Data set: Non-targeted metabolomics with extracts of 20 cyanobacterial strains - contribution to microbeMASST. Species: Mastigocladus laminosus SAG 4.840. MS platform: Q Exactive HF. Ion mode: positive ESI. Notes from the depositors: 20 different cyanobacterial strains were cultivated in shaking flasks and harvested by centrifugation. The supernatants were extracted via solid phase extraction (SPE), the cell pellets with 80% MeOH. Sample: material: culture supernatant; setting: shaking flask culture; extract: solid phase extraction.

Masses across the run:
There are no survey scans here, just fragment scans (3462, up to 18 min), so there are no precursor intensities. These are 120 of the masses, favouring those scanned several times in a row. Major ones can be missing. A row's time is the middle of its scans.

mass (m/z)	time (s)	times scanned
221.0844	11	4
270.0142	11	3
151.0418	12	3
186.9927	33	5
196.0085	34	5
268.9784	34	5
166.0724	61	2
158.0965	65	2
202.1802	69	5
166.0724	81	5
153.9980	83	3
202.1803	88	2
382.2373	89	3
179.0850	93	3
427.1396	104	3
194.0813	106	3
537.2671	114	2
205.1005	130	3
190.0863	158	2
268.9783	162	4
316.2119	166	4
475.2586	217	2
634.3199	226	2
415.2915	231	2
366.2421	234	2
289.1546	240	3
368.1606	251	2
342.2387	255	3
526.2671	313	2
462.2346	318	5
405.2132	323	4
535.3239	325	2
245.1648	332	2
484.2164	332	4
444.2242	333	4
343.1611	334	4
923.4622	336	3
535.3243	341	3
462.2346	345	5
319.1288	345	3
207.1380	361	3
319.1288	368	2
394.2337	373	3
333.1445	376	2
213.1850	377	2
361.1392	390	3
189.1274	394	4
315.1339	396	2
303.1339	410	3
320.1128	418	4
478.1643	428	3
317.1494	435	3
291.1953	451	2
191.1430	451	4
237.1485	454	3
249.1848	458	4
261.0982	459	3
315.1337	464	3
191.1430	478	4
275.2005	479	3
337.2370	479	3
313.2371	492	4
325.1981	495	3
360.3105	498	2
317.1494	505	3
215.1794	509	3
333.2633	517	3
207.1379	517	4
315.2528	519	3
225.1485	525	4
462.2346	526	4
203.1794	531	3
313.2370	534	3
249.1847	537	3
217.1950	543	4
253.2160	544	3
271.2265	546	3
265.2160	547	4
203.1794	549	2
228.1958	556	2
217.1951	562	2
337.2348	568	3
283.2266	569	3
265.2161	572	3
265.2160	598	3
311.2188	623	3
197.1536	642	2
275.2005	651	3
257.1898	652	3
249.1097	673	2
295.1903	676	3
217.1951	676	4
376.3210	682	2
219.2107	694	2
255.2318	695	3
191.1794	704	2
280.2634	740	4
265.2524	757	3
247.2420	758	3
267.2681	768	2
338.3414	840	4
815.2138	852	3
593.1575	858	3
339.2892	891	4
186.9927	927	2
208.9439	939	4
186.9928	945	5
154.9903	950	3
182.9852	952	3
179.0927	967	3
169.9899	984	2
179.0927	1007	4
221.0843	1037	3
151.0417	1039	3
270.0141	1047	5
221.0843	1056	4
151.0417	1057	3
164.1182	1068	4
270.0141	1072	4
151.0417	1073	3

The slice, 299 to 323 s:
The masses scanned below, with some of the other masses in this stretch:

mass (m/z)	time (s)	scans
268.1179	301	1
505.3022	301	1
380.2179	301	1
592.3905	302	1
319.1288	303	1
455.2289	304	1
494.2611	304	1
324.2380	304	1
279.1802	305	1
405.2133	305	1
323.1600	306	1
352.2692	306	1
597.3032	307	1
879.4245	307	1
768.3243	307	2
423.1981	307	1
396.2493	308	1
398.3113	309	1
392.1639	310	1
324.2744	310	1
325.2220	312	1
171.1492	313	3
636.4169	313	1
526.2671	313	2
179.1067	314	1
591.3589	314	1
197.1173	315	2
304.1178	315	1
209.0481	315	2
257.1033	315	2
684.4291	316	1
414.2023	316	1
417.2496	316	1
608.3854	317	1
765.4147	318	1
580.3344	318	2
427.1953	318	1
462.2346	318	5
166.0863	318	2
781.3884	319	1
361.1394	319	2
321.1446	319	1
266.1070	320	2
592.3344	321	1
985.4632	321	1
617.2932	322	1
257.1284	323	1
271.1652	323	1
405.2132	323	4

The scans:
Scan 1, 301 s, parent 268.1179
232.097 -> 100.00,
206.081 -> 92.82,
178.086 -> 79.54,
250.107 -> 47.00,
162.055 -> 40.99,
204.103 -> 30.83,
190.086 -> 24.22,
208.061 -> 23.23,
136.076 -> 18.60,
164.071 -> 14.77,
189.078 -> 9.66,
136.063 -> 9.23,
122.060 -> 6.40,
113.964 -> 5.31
C13H18NO5+; most likely C13H17NO5 as [M+H]+. No structure assigned.
Assigned peaks: 122.060 = C7H8NO+; 136.076 = C8H10NO+; 162.055 = C9H8NO2+; 164.071 = C9H10NO2+; 178.086 = C10H12NO2+ (loss of C3H6O3); 190.086 = C11H12NO2+ (loss of C2H6O3); 204.103 = C12H14NO2+ (loss of CH2O2 + H2O); 206.081 = C11H12NO3+ (loss of C2H6O2); 208.061 = C10H10NO4+ (loss of C3H8O); 232.097 = C13H14NO3+ (loss of 2 H2O); 250.107 = C13H16NO4+ (loss of H2O)

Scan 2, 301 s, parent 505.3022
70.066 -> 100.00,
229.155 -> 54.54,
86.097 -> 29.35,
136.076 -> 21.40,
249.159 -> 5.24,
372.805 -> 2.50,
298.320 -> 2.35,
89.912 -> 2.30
[M+H]+ of C26H40N4O6; a weak lead is CCC(C)C(NC(=O)C1CCCN1C(=O)C(NC(=O)C(N)Cc1ccc(O)cc1)C(C)CC)C(=O)O or something close to it.
Assigned peaks: 70.066 = C4H8N+; 86.097 = C5H12N+; 136.076 = C8H10NO+; 229.155 = C11H21N2O3+

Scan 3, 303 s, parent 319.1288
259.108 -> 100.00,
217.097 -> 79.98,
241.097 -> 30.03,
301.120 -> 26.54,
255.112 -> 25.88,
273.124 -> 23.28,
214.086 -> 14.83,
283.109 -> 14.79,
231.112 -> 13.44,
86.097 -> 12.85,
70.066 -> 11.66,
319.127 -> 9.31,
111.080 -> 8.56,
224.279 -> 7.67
Composition C16H19N2O5+; not identified further.
Assigned peaks: 70.066 = C4H8N+; 86.097 = C5H12N+; 111.080 = C7H11O+; 214.086 = C13H12NO2+; 217.097 = C12H13N2O2+; 259.108 = C14H15N2O3+ (loss of C2H4O2); 273.124 = C15H17N2O3+ (loss of CH2O2); 283.109 = C16H15N2O3+ (loss of 2 H2O); 301.120 = C16H17N2O4+ (loss of H2O); 319.127 = C16H19N2O5+ (precursor)

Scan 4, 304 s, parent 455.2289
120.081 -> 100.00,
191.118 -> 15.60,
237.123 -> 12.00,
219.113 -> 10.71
Composition C24H31N4O5+; not identified further.
Assigned peaks: 120.081 = C8H10N+; 191.118 = C11H15N2O+; 219.113 = C12H15N2O2+; 237.123 = C12H17N2O3+

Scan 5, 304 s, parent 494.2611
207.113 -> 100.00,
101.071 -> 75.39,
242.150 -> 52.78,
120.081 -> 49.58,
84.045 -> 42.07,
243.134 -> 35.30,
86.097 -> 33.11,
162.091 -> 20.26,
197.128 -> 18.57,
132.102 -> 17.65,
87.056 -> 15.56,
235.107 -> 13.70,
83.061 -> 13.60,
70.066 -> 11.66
C23H36N5O7+; most likely C23H35N5O7 as [M+H]+. No structure assigned.
Assigned peaks: 70.066 = C4H8N+; 83.061 = C4H7N2+; 84.045 = C4H6NO+; 86.097 = C5H12N+; 87.056 = C3H7N2O+; 101.071 = C4H9N2O+; 120.081 = C8H10N+; 132.102 = C6H14NO2+; 162.091 = C10H12NO+; 197.128 = C10H17N2O2+; 207.113 = C11H15N2O2+; 235.107 = C10H13N5O2+•; 242.150 = C11H20N3O3+; 243.134 = C11H19N2O4+

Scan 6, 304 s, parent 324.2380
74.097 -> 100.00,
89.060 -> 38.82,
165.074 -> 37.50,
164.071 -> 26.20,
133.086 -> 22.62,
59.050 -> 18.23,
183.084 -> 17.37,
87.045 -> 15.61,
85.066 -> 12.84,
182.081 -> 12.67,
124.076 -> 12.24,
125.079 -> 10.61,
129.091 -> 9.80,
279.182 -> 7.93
By mass alone: 133.086 C6H13O3+, 124.076 C7H10NO+, 89.060 C4H9O2+, 87.045 C4H7O2+, 74.097 C4H12N+. Commonly read as 133.086 (polyethylene glycol unit), 89.060 (polyethylene glycol unit), though other structures fit.

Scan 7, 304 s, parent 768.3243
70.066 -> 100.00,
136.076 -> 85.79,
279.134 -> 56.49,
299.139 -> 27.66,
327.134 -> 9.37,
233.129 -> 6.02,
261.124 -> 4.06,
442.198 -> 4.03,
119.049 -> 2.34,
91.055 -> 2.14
By mass alone: 136.076 C8H10NO+, 70.066 C4H8N+. Commonly read as 136.076 (tyrosine immonium), 70.066 (proline immonium), though other structures fit.

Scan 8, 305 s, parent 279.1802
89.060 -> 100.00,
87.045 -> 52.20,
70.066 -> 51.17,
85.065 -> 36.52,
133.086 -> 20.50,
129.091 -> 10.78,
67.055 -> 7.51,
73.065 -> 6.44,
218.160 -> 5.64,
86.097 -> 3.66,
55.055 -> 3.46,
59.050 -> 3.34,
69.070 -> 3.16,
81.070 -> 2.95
By mass alone: 133.086 C6H13O3+, 129.091 C7H13O2+, 89.060 C4H9O2+, 87.045 C4H7O2+, 85.065 C5H9O+, 73.065 C4H9O+, 70.066 C4H8N+, 67.055 C5H7+. Commonly read as 133.086 (polyethylene glycol unit), 89.060 (polyethylene glycol unit), 70.066 (proline immonium), though other structures fit.

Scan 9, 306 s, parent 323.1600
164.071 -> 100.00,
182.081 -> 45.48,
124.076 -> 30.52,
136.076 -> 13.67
Ion formula probably C16H23N2O5+.
Assigned peaks: 124.076 = C7H10NO+; 136.076 = C8H10NO+; 164.071 = C9H10NO2+; 182.081 = C9H12NO3+

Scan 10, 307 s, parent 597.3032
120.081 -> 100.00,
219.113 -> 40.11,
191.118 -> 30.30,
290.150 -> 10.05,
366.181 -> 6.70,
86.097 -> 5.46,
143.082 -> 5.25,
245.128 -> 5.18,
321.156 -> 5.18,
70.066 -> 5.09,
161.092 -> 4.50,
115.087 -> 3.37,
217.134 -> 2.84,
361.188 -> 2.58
C30H41N6O7+; most likely C30H40N6O7 as [M+H]+. No structure assigned.
Assigned peaks: 70.066 = C4H8N+; 86.097 = C5H12N+; 120.081 = C8H10N+; 143.082 = C6H11N2O2+; 161.092 = C6H13N2O3+; 191.118 = C11H15N2O+; 219.113 = C12H15N2O2+; 290.150 = C15H20N3O3+; 321.156 = C15H21N4O4+; 366.181 = C21H24N3O3+
Candidates for C30H40N6O7 [M+H]+, with the chance of each: CC(N)C(=O)NC(C)C(=O)NC(Cc1ccccc1)C(=O)NC(C)C(=O)NC(C)C(=O)NC(Cc1ccccc1)C(=O)O, p=0.22; other, p=0.78

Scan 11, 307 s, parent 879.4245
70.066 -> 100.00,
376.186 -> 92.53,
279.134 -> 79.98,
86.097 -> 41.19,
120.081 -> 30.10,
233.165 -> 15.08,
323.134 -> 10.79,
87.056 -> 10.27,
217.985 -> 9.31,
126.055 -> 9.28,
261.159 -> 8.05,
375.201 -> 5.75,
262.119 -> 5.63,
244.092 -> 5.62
By mass alone: 126.055 C6H8NO2+, 120.081 C8H10N+, 87.056 C3H7N2O+, 86.097 C5H12N+, 70.066 C4H8N+. Commonly read as 120.081 (phenylalanine immonium), 86.097 (leucine or isoleucine immonium), 70.066 (proline immonium), though other structures fit.

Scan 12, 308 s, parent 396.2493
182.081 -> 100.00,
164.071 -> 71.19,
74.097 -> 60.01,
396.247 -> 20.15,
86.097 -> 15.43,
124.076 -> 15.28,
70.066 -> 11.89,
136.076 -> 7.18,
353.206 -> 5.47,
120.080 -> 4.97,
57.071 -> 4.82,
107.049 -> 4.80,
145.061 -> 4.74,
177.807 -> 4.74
Tentative formulas, best first: C20H34N3O5+ 0.88. Top candidate: [M+H]+ of C20H33N3O5. If C20H34N3O5+: fragments: 182.081 C9H12NO3+, 164.071 C9H10NO2+, 145.061 C5H9N2O3+, 136.076 C8H10NO+, 124.076 C7H10NO+, 120.080 C8H10N+, 107.049 C7H7O+, 86.097 C5H12N+, 74.097 C4H12N+, 70.066 C4H8N+, 57.071 C4H9+.

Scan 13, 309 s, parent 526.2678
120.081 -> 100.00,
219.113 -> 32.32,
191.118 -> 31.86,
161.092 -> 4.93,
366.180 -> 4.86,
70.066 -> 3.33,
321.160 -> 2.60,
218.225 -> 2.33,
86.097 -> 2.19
Tentative formulas, best first: C30H37N3NaO4+ 0.11. By mass alone: 120.081 C8H10N+. Commonly read as 120.081 (phenylalanine immonium), though other structures fit.

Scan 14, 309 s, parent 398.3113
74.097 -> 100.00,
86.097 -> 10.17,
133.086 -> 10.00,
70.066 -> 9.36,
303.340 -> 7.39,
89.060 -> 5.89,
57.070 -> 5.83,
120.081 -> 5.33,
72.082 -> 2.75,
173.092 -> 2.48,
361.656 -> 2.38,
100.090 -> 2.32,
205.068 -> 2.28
By mass alone: 133.086 C6H13O3+, 120.081 C8H10N+, 89.060 C4H9O2+, 86.097 C5H12N+, 74.097 C4H12N+, 70.066 C4H8N+, 57.070 C4H9+.

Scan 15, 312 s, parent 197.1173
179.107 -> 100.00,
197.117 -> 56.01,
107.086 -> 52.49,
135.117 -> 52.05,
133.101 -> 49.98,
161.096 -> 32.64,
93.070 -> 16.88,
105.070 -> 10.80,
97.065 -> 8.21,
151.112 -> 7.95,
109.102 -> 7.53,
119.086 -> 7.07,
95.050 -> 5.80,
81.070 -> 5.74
C11H16O3, seen as [M+H]+. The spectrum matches Loliolide, CC1(C)CC(O)CC2(C)OC(=O)C=C12 (MSI level 2).
Assigned peaks: 81.070 = C6H9+; 93.070 = C7H9+; 95.050 = C6H7O+; 105.070 = C8H9+ (loss of C3H8O3); 107.086 = C8H11+ (loss of C3H6O3); 109.102 = C8H13+ (loss of C3H4O3); 119.086 = C9H11+ (loss of C2H6O3); 133.101 = C10H13+ (loss of CH2O2 + H2O); 135.117 = C10H15+ (loss of CH2O3); 151.112 = C10H15O+ (loss of CH2O2); 161.096 = C11H13O+ (loss of 2 H2O); 179.107 = C11H15O2+ (loss of H2O); 197.117 = C11H17O3+ (precursor)

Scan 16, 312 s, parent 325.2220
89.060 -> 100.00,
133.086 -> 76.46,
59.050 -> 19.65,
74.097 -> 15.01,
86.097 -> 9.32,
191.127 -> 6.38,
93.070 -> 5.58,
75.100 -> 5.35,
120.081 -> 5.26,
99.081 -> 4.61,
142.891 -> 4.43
C15H33O7+; most likely C15H32O7 as [M+H]+. No structure assigned.
Assigned peaks: 59.050 = C3H7O+; 89.060 = C4H9O2+; 93.070 = C7H9+; 99.081 = C6H11O+; 133.086 = C6H13O3+; 191.127 = C9H19O4+
Candidates for C15H32O7 [M+H]+, with the chance of each: OCCCOCCCOCCCOCCOCCOCCO (in silico), p=0.13; CC(O)COC(C)COC(C)COCCOCCOCCO (in silico), p=0.07; other, p=0.80

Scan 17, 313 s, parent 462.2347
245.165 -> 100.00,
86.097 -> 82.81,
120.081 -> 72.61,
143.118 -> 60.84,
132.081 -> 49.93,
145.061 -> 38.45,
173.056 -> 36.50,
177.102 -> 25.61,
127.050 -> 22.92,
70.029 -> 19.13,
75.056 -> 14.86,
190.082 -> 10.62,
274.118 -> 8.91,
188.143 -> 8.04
Ion formula probably C22H32N5O6+.
Assigned peaks: 70.029 = C3H4NO+; 75.056 = C2H7N2O+; 86.097 = C5H12N+; 120.081 = C8H10N+; 127.050 = C5H7N2O2+; 132.081 = C9H10N+; 143.118 = C7H15N2O+; 145.061 = C5H9N2O3+; 173.056 = C6H9N2O4+; 177.102 = C10H13N2O+; 188.143 = C13H18N+; 190.082 = C6H12N3O4+; 245.165 = C15H21N2O+; 274.118 = C14H16N3O3+

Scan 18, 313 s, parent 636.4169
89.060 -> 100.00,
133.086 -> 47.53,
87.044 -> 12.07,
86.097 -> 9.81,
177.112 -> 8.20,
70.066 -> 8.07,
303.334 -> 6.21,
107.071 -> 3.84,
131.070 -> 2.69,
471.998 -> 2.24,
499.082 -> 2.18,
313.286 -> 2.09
C28H62NO14+; most likely C28H58O14 as [M+NH4]+. No structure assigned.
Assigned peaks: 87.044 = C4H7O2+; 89.060 = C4H9O2+; 133.086 = C6H13O3+; 177.112 = C8H17O4+
Candidates for C28H58O14 [M+NH4]+, with the chance of each: CCOCCOCCOCCOCCOCCOCCOCCOCCOCCOCCOCCOCCOCCO, p=0.19; OCCOCCOCCOCCOCCOCCOCCCCOCCOCCOCCOCCOCCOCCO (in silico), p=0.13; other, p=0.68

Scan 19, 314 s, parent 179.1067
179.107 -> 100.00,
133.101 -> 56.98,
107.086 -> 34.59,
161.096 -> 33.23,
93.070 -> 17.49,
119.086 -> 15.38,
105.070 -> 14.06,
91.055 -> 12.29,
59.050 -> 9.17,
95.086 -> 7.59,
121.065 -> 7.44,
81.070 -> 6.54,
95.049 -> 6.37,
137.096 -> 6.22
Appears at about the same time as scan 15, and the two masses fit one molecule, C11H16O3, as [M+H]+ there and [M+H-H2O]+ here. That would make the ion C11H15O2+.
Assigned peaks: 59.050 = C3H7O+; 81.070 = C6H9+ (loss of C5H6O2); 91.055 = C7H7+ (loss of C4H8O2); 93.070 = C7H9+ (loss of C4H6O2); 95.049 = C6H7O+ (loss of C5H8O); 95.086 = C7H11+ (loss of C4H4O2); 105.070 = C8H9+ (loss of C3H6O2); 107.086 = C8H11+ (loss of C3H4O2); 119.086 = C9H11+ (loss of C2H4O2); 121.065 = C8H9O+ (loss of C3H6O); 133.101 = C10H13+ (loss of CH2O2); 137.096 = C9H13O+ (loss of C2H2O); 161.096 = C11H13O+ (loss of H2O); 179.107 = C11H15O2+ (precursor)

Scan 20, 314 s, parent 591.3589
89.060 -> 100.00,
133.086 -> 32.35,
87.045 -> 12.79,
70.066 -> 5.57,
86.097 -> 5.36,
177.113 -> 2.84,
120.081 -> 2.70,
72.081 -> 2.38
[M+H]+ of C26H54O14: HO-PEG13-OH, OCCOCCOCCOCCOCCOCCOCCOCCOCCOCCOCCOCCOCCO.
Assigned peaks: 87.045 = C4H7O2+; 89.060 = C4H9O2+ (*CCOCCO); 133.086 = C6H13O3+ (*CCOCCOCCO)
Candidates for C26H54O14 [M+H]+, with the chance of each: HO-PEG13-OH, OCCOCCOCCOCCOCCOCCOCCOCCOCCOCCOCCOCCOCCO, p=0.95; other, p=0.05

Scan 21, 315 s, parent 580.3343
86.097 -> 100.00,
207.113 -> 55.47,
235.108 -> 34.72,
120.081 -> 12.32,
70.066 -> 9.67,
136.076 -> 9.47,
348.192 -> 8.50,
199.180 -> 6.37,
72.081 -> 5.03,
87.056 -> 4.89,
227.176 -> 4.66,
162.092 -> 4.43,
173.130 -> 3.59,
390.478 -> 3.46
C28H46N5O8+; most likely C28H45N5O8 as [M+H]+. No structure assigned.
Assigned peaks: 70.066 = C4H8N+; 72.081 = C4H10N+; 86.097 = C5H12N+; 87.056 = C3H7N2O+; 120.081 = C8H10N+; 136.076 = C8H10NO+; 162.092 = C10H12NO+; 199.180 = C11H23N2O+; 207.113 = C11H15N2O2+; 227.176 = C12H23N2O2+; 235.108 = C12H15N2O3+; 348.192 = C18H26N3O4+

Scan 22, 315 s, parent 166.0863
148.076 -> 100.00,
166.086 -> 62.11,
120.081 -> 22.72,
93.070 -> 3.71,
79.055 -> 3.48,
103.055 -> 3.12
Composition C9H12NO2+; not identified further.
Assigned peaks: 120.081 = C8H10N+ (loss of CH2O2); 148.076 = C9H10NO+ (loss of H2O); 166.086 = C9H12NO2+ (precursor)

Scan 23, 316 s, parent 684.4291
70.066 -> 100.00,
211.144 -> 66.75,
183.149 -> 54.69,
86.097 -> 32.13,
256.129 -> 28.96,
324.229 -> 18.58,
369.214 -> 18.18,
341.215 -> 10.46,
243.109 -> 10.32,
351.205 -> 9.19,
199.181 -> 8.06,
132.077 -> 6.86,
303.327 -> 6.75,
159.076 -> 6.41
Ion formula probably C32H58N7O9+.
Assigned peaks: 70.066 = C4H8N+; 86.097 = C5H12N+; 132.077 = C4H10N3O2+; 159.076 = C6H11N2O3+; 183.149 = C10H19N2O+; 199.181 = C11H23N2O+; 211.144 = C11H19N2O2+; 243.109 = C9H15N4O4+; 256.129 = C11H18N3O4+; 324.229 = C17H30N3O3+; 341.215 = C11H29N6O6+

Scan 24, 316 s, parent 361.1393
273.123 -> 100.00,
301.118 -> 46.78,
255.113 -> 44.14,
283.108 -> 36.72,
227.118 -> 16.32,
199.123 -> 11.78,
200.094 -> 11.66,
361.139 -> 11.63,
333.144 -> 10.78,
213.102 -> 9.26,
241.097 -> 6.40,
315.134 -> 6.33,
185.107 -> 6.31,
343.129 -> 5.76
C18H21N2O6+; most likely C18H20N2O6 as [M+H]+. No structure assigned.
Assigned peaks: 185.107 = C12H13N2+; 199.123 = C13H15N2+; 200.094 = C12H12N2O+•; 213.102 = C13H13N2O+; 227.118 = C14H15N2O+; 241.097 = C14H13N2O2+; 255.113 = C15H15N2O2+; 273.123 = C15H17N2O3+ (loss of C3H4O3); 283.108 = C16H15N2O3+ (loss of C2H6O3); 301.118 = C16H17N2O4+ (loss of C2H4O2); 333.144 = C17H21N2O5+ (loss of CO); 343.129 = C18H19N2O5+ (loss of H2O); 361.139 = C18H21N2O6+ (precursor)
Candidates for C18H20N2O6 [M+H]+, with the chance of each: CC1=C(CCC(=O)O)C(=Cc2[nH]c(C=O)c(C)c2CCC(=O)O)NC1=O (in silico), p=0.09; Cc1c(-c2[nH]c(C=O)c(CCC(=O)O)c2C)[nH]c(C=O)c1CCC(=O)O (in silico), p=0.03; Cc1c(C=O)[nH]c(-c2[nH]c(C=O)c(C)c2CCC(=O)O)c1CCC(=O)O (in silico), p=0.03; other, p=0.85

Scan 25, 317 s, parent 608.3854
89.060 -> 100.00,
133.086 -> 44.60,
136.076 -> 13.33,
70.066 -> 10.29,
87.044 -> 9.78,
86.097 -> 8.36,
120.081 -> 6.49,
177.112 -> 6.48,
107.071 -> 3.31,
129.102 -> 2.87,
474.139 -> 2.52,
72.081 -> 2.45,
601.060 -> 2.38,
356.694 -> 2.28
Comes out with scan 20, and the two masses fit one molecule, C26H54O14, as [M+H]+ there and [M+NH4]+ here. [M+NH4]+ of C26H54O14: HO-PEG13-OH, OCCOCCOCCOCCOCCOCCOCCOCCOCCOCCOCCOCCOCCO. Likely class: Organooxygen compounds.
Assigned peaks: 87.044 = C4H7O2+; 89.060 = C4H9O2+ (*CCOCCO); 133.086 = C6H13O3+ (*CCOCCOCCO); 177.112 = C8H17O4+ (*CCOCCOCCOCCO)
Candidates for C26H54O14 [M+NH4]+, with the chance of each: HO-PEG13-OH, OCCOCCOCCOCCOCCOCCOCCOCCOCCOCCOCCOCCOCCO, p=0.94; other, p=0.06

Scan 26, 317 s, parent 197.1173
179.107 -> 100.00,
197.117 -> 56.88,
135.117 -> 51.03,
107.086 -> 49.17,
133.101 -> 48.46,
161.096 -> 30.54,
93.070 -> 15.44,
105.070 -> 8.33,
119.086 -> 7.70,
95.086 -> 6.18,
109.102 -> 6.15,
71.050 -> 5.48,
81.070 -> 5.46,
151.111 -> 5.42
Level 2: Loliolide | C11H16O3 | [M+H]+ | CC12CC(O)CC(C)(C)C1=CC(=O)O2.
Assigned peaks: 81.070 = C6H9+; 93.070 = C7H9+; 95.086 = C7H11+; 105.070 = C8H9+ (loss of C3H8O3); 107.086 = C8H11+ (loss of C3H6O3); 109.102 = C8H13+ (loss of C3H4O3); 119.086 = C9H11+ (loss of C2H6O3); 133.101 = C10H13+ (loss of CH2O2 + H2O); 135.117 = C10H15+ (loss of CH2O3); 151.111 = C10H15O+ (loss of CH2O2); 161.096 = C11H13O+ (loss of 2 H2O); 179.107 = C11H15O2+ (loss of H2O); 197.117 = C11H17O3+ (precursor)

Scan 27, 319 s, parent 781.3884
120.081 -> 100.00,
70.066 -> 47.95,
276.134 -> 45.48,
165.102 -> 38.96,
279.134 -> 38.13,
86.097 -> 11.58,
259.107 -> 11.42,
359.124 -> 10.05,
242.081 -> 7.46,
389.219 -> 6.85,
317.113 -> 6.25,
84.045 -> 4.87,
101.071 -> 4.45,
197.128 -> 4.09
Ion formula probably C38H53N8O10+.
Assigned peaks: 70.066 = C4H8N+; 84.045 = C4H6NO+; 86.097 = C5H12N+; 101.071 = C4H9N2O+; 120.081 = C8H10N+; 165.102 = C9H13N2O+; 197.128 = C10H17N2O2+; 242.081 = C14H12NO3+; 276.134 = C14H18N3O3+; 279.134 = C14H19N2O4+; 359.124 = C18H19N2O6+

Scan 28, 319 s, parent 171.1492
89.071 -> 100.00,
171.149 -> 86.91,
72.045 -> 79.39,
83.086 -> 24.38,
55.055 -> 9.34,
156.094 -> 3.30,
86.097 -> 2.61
C9H19N2O+; most likely C9H18N2O as [M+H]+. No structure assigned.
Assigned peaks: 55.055 = C4H7+; 72.045 = C3H6NO+ (loss of C6H13N); 83.086 = C6H11+ (loss of C3H8N2O); 89.071 = C3H9N2O+ (loss of C6H10); 171.149 = C9H19N2O+ (precursor)
Candidates for C9H18N2O [M+H]+, with the chance of each: 3-Cyclohexyl-1,1-dimethylurea, CN(C)C(=O)NC1CCCCC1, p=0.28; other, p=0.72

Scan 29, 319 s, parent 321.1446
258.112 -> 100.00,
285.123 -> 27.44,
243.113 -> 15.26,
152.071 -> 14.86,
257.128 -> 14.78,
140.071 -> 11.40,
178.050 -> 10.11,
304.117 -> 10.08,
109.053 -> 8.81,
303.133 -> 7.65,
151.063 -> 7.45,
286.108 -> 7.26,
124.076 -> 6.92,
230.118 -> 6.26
Composition C16H21N2O5+; not identified further.
Assigned peaks: 124.076 = C7H10NO+; 140.071 = C7H10NO2+; 152.071 = C8H10NO2+; 178.050 = C9H8NO3+; 230.118 = C14H16NO2+ (loss of C2H5NO3); 243.113 = C14H15N2O2+ (loss of C2H6O3); 257.128 = C15H17N2O2+ (loss of CH2O2 + H2O); 258.112 = C15H16NO3+ (loss of CH5NO2); 285.123 = C16H17N2O3+ (loss of 2 H2O); 286.108 = C16H16NO4+ (loss of H2O + NH3)

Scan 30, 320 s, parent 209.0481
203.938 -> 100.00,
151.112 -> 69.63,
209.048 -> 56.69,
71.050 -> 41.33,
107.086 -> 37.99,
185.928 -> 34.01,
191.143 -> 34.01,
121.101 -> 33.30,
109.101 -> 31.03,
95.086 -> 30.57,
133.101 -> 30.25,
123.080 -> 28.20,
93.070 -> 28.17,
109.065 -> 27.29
Likely inorganic or metal-containing ion. This scan alone may not settle the call.

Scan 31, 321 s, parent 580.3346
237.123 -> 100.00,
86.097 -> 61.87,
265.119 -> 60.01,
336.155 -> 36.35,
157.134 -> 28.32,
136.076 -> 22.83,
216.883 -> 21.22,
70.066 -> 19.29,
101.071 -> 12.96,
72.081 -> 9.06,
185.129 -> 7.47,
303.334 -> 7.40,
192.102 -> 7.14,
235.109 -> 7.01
C28H46N5O8+; most likely C28H45N5O8 as [M+H]+. No structure assigned. This scan alone may not settle the call.
Assigned peaks: 70.066 = C4H8N+; 72.081 = C4H10N+; 86.097 = C5H12N+; 101.071 = C4H9N2O+; 136.076 = C8H10NO+; 157.134 = C8H17N2O+; 185.129 = C9H17N2O2+; 192.102 = C11H14NO2+; 235.109 = C12H15N2O3+; 237.123 = C12H17N2O3+; 265.119 = C13H17N2O4+

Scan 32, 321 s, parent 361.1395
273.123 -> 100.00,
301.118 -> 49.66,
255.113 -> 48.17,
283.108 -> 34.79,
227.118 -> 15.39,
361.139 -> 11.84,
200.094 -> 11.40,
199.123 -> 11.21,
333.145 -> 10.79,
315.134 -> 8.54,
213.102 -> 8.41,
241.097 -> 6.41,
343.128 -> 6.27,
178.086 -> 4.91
C18H21N2O6+; most likely C18H20N2O6 as [M+H]+. No structure assigned.
Assigned peaks: 178.086 = C10H12NO2+; 199.123 = C13H15N2+; 200.094 = C12H12N2O+•; 213.102 = C13H13N2O+; 227.118 = C14H15N2O+; 255.113 = C15H15N2O2+; 273.123 = C15H17N2O3+ (loss of C3H4O3); 283.108 = C16H15N2O3+ (loss of C2H6O3); 301.118 = C16H17N2O4+ (loss of C2H4O2); 315.134 = C17H19N2O4+ (loss of CH2O2); 333.145 = C17H21N2O5+ (loss of CO); 361.139 = C18H21N2O6+ (precursor)
Candidates for C18H20N2O6 [M+H]+, with the chance of each: CC1=C(CCC(=O)O)C(=Cc2[nH]c(C=O)c(C)c2CCC(=O)O)NC1=O (in silico), p=0.09; Cc1c(-c2[nH]c(C=O)c(CCC(=O)O)c2C)[nH]c(C=O)c1CCC(=O)O (in silico), p=0.03; Cc1c(C=O)[nH]c(-c2[nH]c(C=O)c(C)c2CCC(=O)O)c1CCC(=O)O (in silico), p=0.03; other, p=0.85

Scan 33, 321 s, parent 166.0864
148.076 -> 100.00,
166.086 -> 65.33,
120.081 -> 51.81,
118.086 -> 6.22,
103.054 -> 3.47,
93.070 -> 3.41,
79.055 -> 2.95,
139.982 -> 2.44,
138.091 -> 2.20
Composition C9H12NO2+; not identified further.
Assigned peaks: 120.081 = C8H10N+ (loss of CH2O2); 148.076 = C9H10NO+ (loss of H2O); 166.086 = C9H12NO2+ (precursor)

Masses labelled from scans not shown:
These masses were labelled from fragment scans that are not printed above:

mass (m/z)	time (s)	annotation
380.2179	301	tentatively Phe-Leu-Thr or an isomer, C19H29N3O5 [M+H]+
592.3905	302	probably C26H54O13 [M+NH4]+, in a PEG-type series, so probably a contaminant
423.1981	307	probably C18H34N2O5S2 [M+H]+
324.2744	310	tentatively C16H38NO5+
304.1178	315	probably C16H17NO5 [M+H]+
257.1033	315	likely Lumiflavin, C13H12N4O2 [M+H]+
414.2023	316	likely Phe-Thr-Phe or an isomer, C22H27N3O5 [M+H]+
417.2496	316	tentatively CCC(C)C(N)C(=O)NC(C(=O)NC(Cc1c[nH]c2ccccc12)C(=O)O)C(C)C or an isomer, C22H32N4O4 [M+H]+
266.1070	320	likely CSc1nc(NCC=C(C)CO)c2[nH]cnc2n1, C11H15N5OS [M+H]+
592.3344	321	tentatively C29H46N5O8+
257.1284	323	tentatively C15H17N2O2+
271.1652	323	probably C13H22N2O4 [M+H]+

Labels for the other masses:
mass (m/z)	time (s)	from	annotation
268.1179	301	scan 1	probably C13H17NO5 [M+H]+
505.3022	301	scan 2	tentatively CCC(C)C(NC(=O)C1CCCN1C(=O)C(NC(=O)C(N)Cc1ccc(O)cc1)C(C)CC)C(=O)O or an isomer, C26H40N4O6 [M+H]+
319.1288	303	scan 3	C16H19N2O5+
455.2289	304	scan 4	C24H31N4O5+
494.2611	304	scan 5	probably C23H35N5O7 [M+H]+
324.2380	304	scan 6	no label
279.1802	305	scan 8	no label
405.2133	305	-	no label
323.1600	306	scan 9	tentatively C16H23N2O5+
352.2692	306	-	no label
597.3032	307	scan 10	probably C30H40N6O7 [M+H]+
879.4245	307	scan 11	no label
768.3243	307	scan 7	no label
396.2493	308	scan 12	no label
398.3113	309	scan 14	no label
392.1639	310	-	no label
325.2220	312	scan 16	probably C15H32O7 [M+H]+
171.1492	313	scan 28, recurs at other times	probably C9H18N2O [M+H]+ (perhaps background, or a peak's tail)
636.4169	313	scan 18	probably C28H58O14 [M+NH4]+, in a PEG-type series, so probably a contaminant
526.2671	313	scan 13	no label
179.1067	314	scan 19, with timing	probably [M+H-H2O]+ of the molecule that gives 197.1173 (putatively Loliolide)
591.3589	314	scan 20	HO-PEG13-OH, C26H54O14 [M+H]+, usually a lab contaminant
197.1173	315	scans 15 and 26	putatively Loliolide, C11H16O3 [M+H]+
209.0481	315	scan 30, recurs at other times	probably an inorganic or metal-containing ion (perhaps background, or a peak's tail)
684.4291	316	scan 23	tentatively C32H58N7O9+
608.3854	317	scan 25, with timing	probably [M+NH4]+ of the molecule that gives 591.3589 (HO-PEG13-OH), usually a lab contaminant
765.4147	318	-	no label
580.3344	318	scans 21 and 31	probably C28H45N5O8 [M+H]+
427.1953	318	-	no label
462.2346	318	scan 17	tentatively C22H32N5O6+
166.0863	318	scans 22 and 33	C9H12NO2+
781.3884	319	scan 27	tentatively C38H53N8O10+
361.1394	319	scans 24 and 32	probably C18H20N2O6 [M+H]+
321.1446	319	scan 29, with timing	probably [M+NH4]+ of the molecule that gives 304.1178 (C16H17NO5)
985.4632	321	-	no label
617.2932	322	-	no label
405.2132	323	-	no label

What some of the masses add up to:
- At 314 s, 2 masses probably come from one molecule, HO-PEG13-OH (C26H54O14), usually a lab contaminant: 591.3589 [M+H]+ and 608.3854 [M+NH4]+.
- At 315 s, 2 masses probably come from one molecule, putatively Loliolide (C11H16O3): 197.1173 [M+H]+ and 179.1067 [M+H-H2O]+.
- At 315 s, 2 masses probably come from one molecule, C16H17NO5: 304.1178 [M+H]+ and 321.1446 [M+NH4]+.